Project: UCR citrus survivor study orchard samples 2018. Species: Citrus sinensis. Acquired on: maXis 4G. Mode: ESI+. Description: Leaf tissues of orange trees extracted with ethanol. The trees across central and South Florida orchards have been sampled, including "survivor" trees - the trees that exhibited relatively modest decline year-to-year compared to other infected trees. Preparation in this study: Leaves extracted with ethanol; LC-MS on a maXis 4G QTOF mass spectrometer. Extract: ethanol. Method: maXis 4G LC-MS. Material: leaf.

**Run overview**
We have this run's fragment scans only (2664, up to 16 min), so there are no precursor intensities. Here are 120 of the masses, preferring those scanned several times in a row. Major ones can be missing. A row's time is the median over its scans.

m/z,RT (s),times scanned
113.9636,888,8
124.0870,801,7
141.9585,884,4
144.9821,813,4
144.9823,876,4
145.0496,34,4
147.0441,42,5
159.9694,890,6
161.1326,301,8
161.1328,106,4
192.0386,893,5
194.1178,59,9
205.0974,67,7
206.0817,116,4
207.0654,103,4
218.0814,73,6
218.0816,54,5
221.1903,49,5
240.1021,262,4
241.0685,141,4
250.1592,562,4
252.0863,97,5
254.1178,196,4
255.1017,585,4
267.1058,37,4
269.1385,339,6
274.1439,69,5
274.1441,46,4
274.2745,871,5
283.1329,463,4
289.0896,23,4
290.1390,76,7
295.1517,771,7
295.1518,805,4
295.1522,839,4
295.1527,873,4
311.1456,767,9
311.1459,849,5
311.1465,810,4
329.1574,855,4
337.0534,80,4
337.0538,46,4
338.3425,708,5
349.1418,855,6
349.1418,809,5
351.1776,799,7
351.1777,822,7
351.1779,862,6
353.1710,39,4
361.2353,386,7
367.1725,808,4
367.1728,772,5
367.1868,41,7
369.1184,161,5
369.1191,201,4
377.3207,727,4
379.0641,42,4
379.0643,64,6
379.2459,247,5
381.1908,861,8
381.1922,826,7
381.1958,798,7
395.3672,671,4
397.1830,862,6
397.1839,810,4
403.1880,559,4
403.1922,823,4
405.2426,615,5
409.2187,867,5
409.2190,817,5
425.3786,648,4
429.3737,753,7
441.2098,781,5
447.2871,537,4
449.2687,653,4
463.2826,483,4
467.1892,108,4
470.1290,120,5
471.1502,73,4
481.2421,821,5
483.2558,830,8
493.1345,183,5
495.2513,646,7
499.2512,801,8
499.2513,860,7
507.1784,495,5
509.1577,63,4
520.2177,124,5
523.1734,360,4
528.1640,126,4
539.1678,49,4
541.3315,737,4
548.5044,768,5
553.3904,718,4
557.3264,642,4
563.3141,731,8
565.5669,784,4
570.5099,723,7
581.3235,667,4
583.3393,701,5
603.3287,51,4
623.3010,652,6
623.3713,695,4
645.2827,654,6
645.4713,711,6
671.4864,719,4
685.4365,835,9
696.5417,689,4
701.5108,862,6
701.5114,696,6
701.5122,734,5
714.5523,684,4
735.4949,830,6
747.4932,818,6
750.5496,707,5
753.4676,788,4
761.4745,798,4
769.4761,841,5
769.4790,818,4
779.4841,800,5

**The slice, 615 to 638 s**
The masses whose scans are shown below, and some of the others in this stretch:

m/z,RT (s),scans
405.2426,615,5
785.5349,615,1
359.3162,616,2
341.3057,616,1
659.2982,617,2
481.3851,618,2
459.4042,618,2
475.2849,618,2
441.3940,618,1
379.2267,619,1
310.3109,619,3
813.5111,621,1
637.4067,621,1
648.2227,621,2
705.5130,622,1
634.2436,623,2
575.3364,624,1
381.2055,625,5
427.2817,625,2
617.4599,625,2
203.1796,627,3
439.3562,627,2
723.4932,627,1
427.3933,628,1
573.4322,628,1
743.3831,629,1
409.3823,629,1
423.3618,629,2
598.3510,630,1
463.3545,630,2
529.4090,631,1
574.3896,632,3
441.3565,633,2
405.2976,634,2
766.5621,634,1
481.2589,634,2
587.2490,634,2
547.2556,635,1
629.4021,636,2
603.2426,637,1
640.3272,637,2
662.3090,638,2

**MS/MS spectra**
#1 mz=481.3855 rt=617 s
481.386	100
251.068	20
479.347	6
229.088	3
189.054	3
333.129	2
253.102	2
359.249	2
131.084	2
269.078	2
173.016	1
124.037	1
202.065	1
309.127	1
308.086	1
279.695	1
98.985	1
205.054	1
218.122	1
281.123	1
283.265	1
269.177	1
Best ion formula, uncertain: C27H54NaO5+. Another ion of the same compound would help confirm this.

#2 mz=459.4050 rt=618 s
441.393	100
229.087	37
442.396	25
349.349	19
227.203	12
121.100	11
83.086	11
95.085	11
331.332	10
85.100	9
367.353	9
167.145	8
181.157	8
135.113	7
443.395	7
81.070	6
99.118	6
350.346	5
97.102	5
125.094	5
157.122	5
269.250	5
Best ion formula, uncertain: C27H55O5+. Another ion of the same compound would help confirm this.
Assigned peaks:
81.070: C6H9+
83.086: C6H11+
95.085: C7H11+
97.102: C7H13+
157.122: C9H17O2+
441.393: C27H53O4+ loss of H2O

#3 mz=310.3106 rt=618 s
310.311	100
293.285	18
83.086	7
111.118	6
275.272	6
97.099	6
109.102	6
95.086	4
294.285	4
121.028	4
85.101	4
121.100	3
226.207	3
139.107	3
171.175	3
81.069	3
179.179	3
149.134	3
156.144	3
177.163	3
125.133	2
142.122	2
Ion C20H40NO+, likely [M+H]+ of C20H39NO; structure open.

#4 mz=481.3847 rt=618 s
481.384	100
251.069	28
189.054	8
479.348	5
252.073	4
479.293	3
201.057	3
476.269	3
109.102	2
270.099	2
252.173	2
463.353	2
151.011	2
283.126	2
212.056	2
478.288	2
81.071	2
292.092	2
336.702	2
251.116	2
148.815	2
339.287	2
Best ion formula, uncertain: C27H54NaO5+. Another ion of the same compound would help confirm this.

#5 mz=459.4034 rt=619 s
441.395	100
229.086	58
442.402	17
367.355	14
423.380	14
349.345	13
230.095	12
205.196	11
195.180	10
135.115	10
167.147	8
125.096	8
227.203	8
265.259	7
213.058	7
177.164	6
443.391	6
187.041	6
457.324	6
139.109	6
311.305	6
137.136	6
Ion C27H55O5+, likely [M+H]+ of C27H54O5; structure open. This scan alone may not settle the call.
Assigned peaks:
125.096: C8H13O+
177.164: C13H21+
349.345: C24H45O+
367.355: C24H47O2+ loss of C3H8O3
441.395: C27H53O4+ loss of H2O

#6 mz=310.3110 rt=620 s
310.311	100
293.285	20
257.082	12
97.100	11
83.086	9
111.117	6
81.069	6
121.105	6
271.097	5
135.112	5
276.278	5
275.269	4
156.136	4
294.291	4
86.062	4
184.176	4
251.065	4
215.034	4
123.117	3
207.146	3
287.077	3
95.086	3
A weak lead: FA 20:1 amide, C20H39NO, [M+H]+.

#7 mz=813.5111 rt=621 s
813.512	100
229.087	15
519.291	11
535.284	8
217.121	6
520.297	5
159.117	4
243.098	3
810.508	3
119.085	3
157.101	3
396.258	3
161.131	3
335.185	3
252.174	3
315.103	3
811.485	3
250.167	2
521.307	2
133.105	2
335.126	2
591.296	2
Best ion formula, uncertain: C45H74NaO11+. This scan alone may not settle the call.
Assigned peaks:
119.085: C9H11+
157.101: C12H13+
159.117: C12H15+
217.121: C12H18NaO2+
229.087: C14H13O3+
243.098: C13H16NaO3+
335.126: C19H20NaO4+
335.185: C19H27O5+
519.291: C27H44NaO8+
521.307: C27H46NaO8+
813.512: precursor

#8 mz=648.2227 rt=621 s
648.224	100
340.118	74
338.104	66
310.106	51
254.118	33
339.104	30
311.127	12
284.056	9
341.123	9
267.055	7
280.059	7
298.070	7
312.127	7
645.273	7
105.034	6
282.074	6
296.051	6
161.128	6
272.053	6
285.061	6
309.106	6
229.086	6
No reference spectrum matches. Ranked ion formulas (unconfirmed): C30H38N3O11S+, score 0.10.

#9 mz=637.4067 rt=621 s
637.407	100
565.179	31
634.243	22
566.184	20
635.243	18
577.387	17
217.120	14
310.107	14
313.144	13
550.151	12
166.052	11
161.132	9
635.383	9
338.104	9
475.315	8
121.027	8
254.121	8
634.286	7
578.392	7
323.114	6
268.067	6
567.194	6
Best ion formula, uncertain: C37H58NaO7+. This scan alone may not settle the call.

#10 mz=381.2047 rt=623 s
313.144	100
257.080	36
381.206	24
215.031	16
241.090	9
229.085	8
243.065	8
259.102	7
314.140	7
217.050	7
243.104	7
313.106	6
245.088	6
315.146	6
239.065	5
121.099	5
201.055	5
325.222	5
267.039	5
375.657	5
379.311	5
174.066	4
Best ion formula, uncertain: C24H29O4+. This scan alone may not settle the call.
Assigned peaks:
201.055: C12H9O3+
217.050: C12H9O4+
243.065: C14H11O4+
313.144: C19H21O4+ loss of C5H8
381.206: precursor

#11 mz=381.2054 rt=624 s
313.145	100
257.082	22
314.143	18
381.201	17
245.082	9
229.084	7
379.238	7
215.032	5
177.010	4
Ion C24H29O4+, likely [M+H]+ of C24H28O4; structure open. This scan alone may not settle the call.
Assigned peaks:
257.082: C15H13O4+
313.145: C19H21O4+ loss of C5H8
381.201: precursor

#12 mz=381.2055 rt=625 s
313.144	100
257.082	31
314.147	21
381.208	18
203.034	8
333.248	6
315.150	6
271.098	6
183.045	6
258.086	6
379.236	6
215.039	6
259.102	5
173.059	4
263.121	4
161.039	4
Ion C24H29O4+, likely [M+H]+ of C24H28O4; structure open. This scan alone may not settle the call.
Assigned peaks:
173.059: C11H9O2+
183.045: C12H7O2+
203.034: C11H7O4+
257.082: C15H13O4+
313.144: C19H21O4+ loss of C5H8
381.208: precursor

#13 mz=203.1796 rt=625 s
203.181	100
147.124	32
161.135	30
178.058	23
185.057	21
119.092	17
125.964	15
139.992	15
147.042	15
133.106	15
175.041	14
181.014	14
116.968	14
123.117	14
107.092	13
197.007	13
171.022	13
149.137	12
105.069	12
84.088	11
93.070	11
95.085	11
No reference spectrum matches. No confident formula. Small ions: 123.117 C9H15+, 95.085 C7H11+, 93.070 C7H9+.

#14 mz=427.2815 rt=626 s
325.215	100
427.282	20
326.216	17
Ion C25H40NaO4+, likely [M+Na]+ of C25H40O4; structure open.
Assigned peaks:
325.215: C20H30NaO2+
427.282: precursor
Possible structures for C25H40O4 [M+Na]+ (probability):
CCC(C)C(=O)OC1CC(C)CC2C(C)=CC(C)C(CCC3CCCC(=O)O3)C12, p=0.06
CCC(C)C(=O)OC12CC3CC(C4(O)CCCC4)(C1)CC(C1(O)CCCC1)(C3)C2, p=0.04
not listed, p=0.90

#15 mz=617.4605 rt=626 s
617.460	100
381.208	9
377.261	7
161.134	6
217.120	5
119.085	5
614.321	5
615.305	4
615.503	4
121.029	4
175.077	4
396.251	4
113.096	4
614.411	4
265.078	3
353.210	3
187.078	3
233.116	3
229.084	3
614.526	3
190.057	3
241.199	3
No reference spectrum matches. No confident formula. Small ions: 119.085 C9H11+, 113.096 C7H13O+.

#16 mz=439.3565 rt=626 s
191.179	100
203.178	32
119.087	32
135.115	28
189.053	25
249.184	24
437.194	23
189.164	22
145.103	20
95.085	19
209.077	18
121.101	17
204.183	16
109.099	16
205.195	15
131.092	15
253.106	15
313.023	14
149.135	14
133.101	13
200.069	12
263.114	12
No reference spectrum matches. No confident formula. Small ions: 133.101 C10H13+, 121.101 C9H13+, 95.085 C7H11+.

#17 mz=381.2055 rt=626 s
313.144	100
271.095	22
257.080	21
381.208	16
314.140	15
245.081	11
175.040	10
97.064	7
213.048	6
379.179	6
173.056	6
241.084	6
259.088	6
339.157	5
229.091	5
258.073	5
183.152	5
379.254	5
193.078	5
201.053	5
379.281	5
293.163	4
Best ion formula, uncertain: C24H29O4+.
Assigned peaks:
97.064: C6H9O+
245.081: C14H13O4+
257.080: C15H13O4+
313.144: C19H21O4+ loss of C5H8
381.208: precursor

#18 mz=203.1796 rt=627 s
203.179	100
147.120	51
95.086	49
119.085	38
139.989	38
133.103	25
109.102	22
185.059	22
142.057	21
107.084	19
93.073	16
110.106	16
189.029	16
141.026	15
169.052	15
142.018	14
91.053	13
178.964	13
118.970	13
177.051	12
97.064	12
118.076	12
Composition C15H23+; not identified further.

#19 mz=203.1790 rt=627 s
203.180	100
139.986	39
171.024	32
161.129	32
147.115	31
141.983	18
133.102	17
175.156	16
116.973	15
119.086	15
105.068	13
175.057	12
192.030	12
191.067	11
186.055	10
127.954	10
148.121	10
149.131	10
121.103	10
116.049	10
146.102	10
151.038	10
Composition C15H23+; not identified further. This scan alone may not settle the call. Some main peaks are unassigned, so the spectrum may be mixed.

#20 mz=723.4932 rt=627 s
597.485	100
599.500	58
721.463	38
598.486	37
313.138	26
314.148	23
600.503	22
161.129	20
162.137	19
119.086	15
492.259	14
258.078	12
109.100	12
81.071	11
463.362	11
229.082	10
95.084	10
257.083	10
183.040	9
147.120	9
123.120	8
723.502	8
[M+Na]+ of C39H73O8P; a weak lead is 1-palmitoyl-2-linoleoyl-glycero-3-phosphoethanol, CCCCCC=CCC=CCCCCCCCC(=O)OC(COC(=O)CCCCCCCCCCCCCCC)COP(=O)(O)OCC or something close to it.
Assigned peaks:
81.071: C6H9+
119.086: C9H11+
599.500: C37H68NaO4+
Possible structures for C39H73O8P [M+Na]+ (probability):
1-palmitoyl-2-linoleoyl-glycero-3-phosphoethanol, CCCCCC=CCC=CCCCCCCCC(=O)OC(COC(=O)CCCCCCCCCCCCCCC)COP(=O)(O)OCC, p=0.10
CCCCCC=CCC=CCCCCCCCCCCCC(=O)OC(COC(=O)CCCCCCCCCCCC)COP(=O)(O)OC, p=0.06
CCCCCC=CCC=CCCCCCCCCCC(=O)OC(COC(=O)CCCCCCCCCCCCCC)COP(=O)(O)OC, p=0.05
CCCCCC=CCC=CCCCCCCCC(=O)OC(COC(=O)C(C)CCCCCCCCCCCCC)COP(=O)(O)OCC, p=0.05
CCCCCC=CCC=CCCCCCCCCCCCC(=O)OC(COC(=O)CCCCCCCCCCC)COP(=O)(O)OCC, p=0.04
not listed, p=0.70

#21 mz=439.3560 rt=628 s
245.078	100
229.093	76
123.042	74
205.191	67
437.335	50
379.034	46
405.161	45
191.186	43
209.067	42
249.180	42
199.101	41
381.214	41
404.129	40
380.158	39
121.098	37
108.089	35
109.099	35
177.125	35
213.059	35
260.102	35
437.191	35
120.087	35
Best ion formula, uncertain: C30H47O2+. This scan alone may not settle the call. Some main peaks are unassigned, so the spectrum may be mixed.

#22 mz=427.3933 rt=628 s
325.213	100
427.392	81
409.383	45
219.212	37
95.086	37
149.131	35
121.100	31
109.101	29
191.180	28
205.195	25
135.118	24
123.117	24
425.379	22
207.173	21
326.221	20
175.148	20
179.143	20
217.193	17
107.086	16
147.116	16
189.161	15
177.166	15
Ion C30H51O+, likely [M+H]+ of C30H50O; structure open. Class: Prenol lipids.
Assigned peaks:
95.086: C7H11+
107.086: C8H11+
109.101: C8H13+
123.117: C9H15+
147.116: C11H15+
149.131: C11H17+
175.148: C13H19+
179.143: C12H19O+
191.180: C14H23+
205.195: C15H25+
219.212: C16H27+
409.383: C30H49+ loss of H2O
427.392: precursor

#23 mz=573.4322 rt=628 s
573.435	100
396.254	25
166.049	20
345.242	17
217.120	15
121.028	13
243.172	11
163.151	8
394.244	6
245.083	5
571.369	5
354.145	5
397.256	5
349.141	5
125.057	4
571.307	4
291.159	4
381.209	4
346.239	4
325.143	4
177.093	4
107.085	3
Best ion formula, uncertain: C30H62NaO8+. Another ion of the same compound would help confirm this.

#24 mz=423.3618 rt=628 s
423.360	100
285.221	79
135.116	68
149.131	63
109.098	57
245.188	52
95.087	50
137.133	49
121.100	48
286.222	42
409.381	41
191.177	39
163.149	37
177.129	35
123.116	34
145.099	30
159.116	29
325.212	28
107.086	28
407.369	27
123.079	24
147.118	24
Composition C30H47O+; not identified further.

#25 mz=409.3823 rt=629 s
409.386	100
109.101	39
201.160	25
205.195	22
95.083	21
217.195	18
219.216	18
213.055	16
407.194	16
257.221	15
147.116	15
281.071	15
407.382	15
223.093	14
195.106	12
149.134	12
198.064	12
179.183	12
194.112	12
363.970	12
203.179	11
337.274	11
Possibly a dimer of the ion at 205.195. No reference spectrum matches. No confident formula. Small ions: 109.101 C8H13+.

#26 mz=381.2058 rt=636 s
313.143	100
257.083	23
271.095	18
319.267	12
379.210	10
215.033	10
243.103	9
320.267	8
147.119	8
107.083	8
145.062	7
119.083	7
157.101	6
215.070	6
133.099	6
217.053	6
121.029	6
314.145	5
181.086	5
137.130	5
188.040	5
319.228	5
Best ion formula, uncertain: C24H29O4+.
Assigned peaks:
121.029: C7H5O2+
157.101: C12H13+
181.086: C10H13O3+
215.070: C13H11O3+
271.095: C16H15O4+
313.143: C19H21O4+ loss of C5H8

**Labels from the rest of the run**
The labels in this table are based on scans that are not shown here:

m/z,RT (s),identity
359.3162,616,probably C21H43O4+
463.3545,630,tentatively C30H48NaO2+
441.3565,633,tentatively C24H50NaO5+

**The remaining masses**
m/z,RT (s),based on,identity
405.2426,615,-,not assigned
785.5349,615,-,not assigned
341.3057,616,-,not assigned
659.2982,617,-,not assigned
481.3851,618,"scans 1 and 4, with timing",probably [M+Na]+ of the molecule that gives 459.4042 (C27H54O5)
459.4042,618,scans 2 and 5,probably C27H54O5 [M+H]+
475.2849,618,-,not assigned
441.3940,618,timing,probably [M+H-H2O]+ of the molecule that gives 459.4042 (C27H54O5)
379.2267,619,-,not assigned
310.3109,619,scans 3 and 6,"tentatively FA 20:1 amide, C20H39NO [M+H]+"
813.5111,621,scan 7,tentatively C45H74NaO11+
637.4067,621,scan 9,tentatively C37H58NaO7+
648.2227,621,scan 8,not assigned
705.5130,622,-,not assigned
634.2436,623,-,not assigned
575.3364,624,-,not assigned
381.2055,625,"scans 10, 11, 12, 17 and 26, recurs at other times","probably C24H28O4 [M+H]+ (perhaps background, or a peak's tail)"
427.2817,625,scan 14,probably C25H40O4 [M+Na]+
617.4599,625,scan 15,not assigned
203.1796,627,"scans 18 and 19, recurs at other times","probably C15H23+ (perhaps background, or a peak's tail)"
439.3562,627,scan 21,tentatively C30H47O2+ (the spectrum may be mixed)
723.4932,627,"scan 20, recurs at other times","tentatively 1-palmitoyl-2-linoleoyl-glycero-3-phosphoethanol or an isomer, C39H73O8P [M+Na]+ (perhaps background, or a peak's tail)"
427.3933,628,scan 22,probably C30H50O [M+H]+
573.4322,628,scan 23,tentatively C30H62NaO8+
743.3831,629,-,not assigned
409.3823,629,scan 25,not assigned
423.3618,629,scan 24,probably C30H47O+
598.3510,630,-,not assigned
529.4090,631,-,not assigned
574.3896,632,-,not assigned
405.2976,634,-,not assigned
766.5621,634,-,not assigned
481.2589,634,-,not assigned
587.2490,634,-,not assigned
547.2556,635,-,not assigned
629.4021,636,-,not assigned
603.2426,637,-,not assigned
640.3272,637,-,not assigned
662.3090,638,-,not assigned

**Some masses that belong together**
- At 618 s, 3 masses probably come from one molecule, C27H54O5: 459.4042 [M+H]+, 481.3851 [M+Na]+ and 441.3940 [M+H-H2O]+.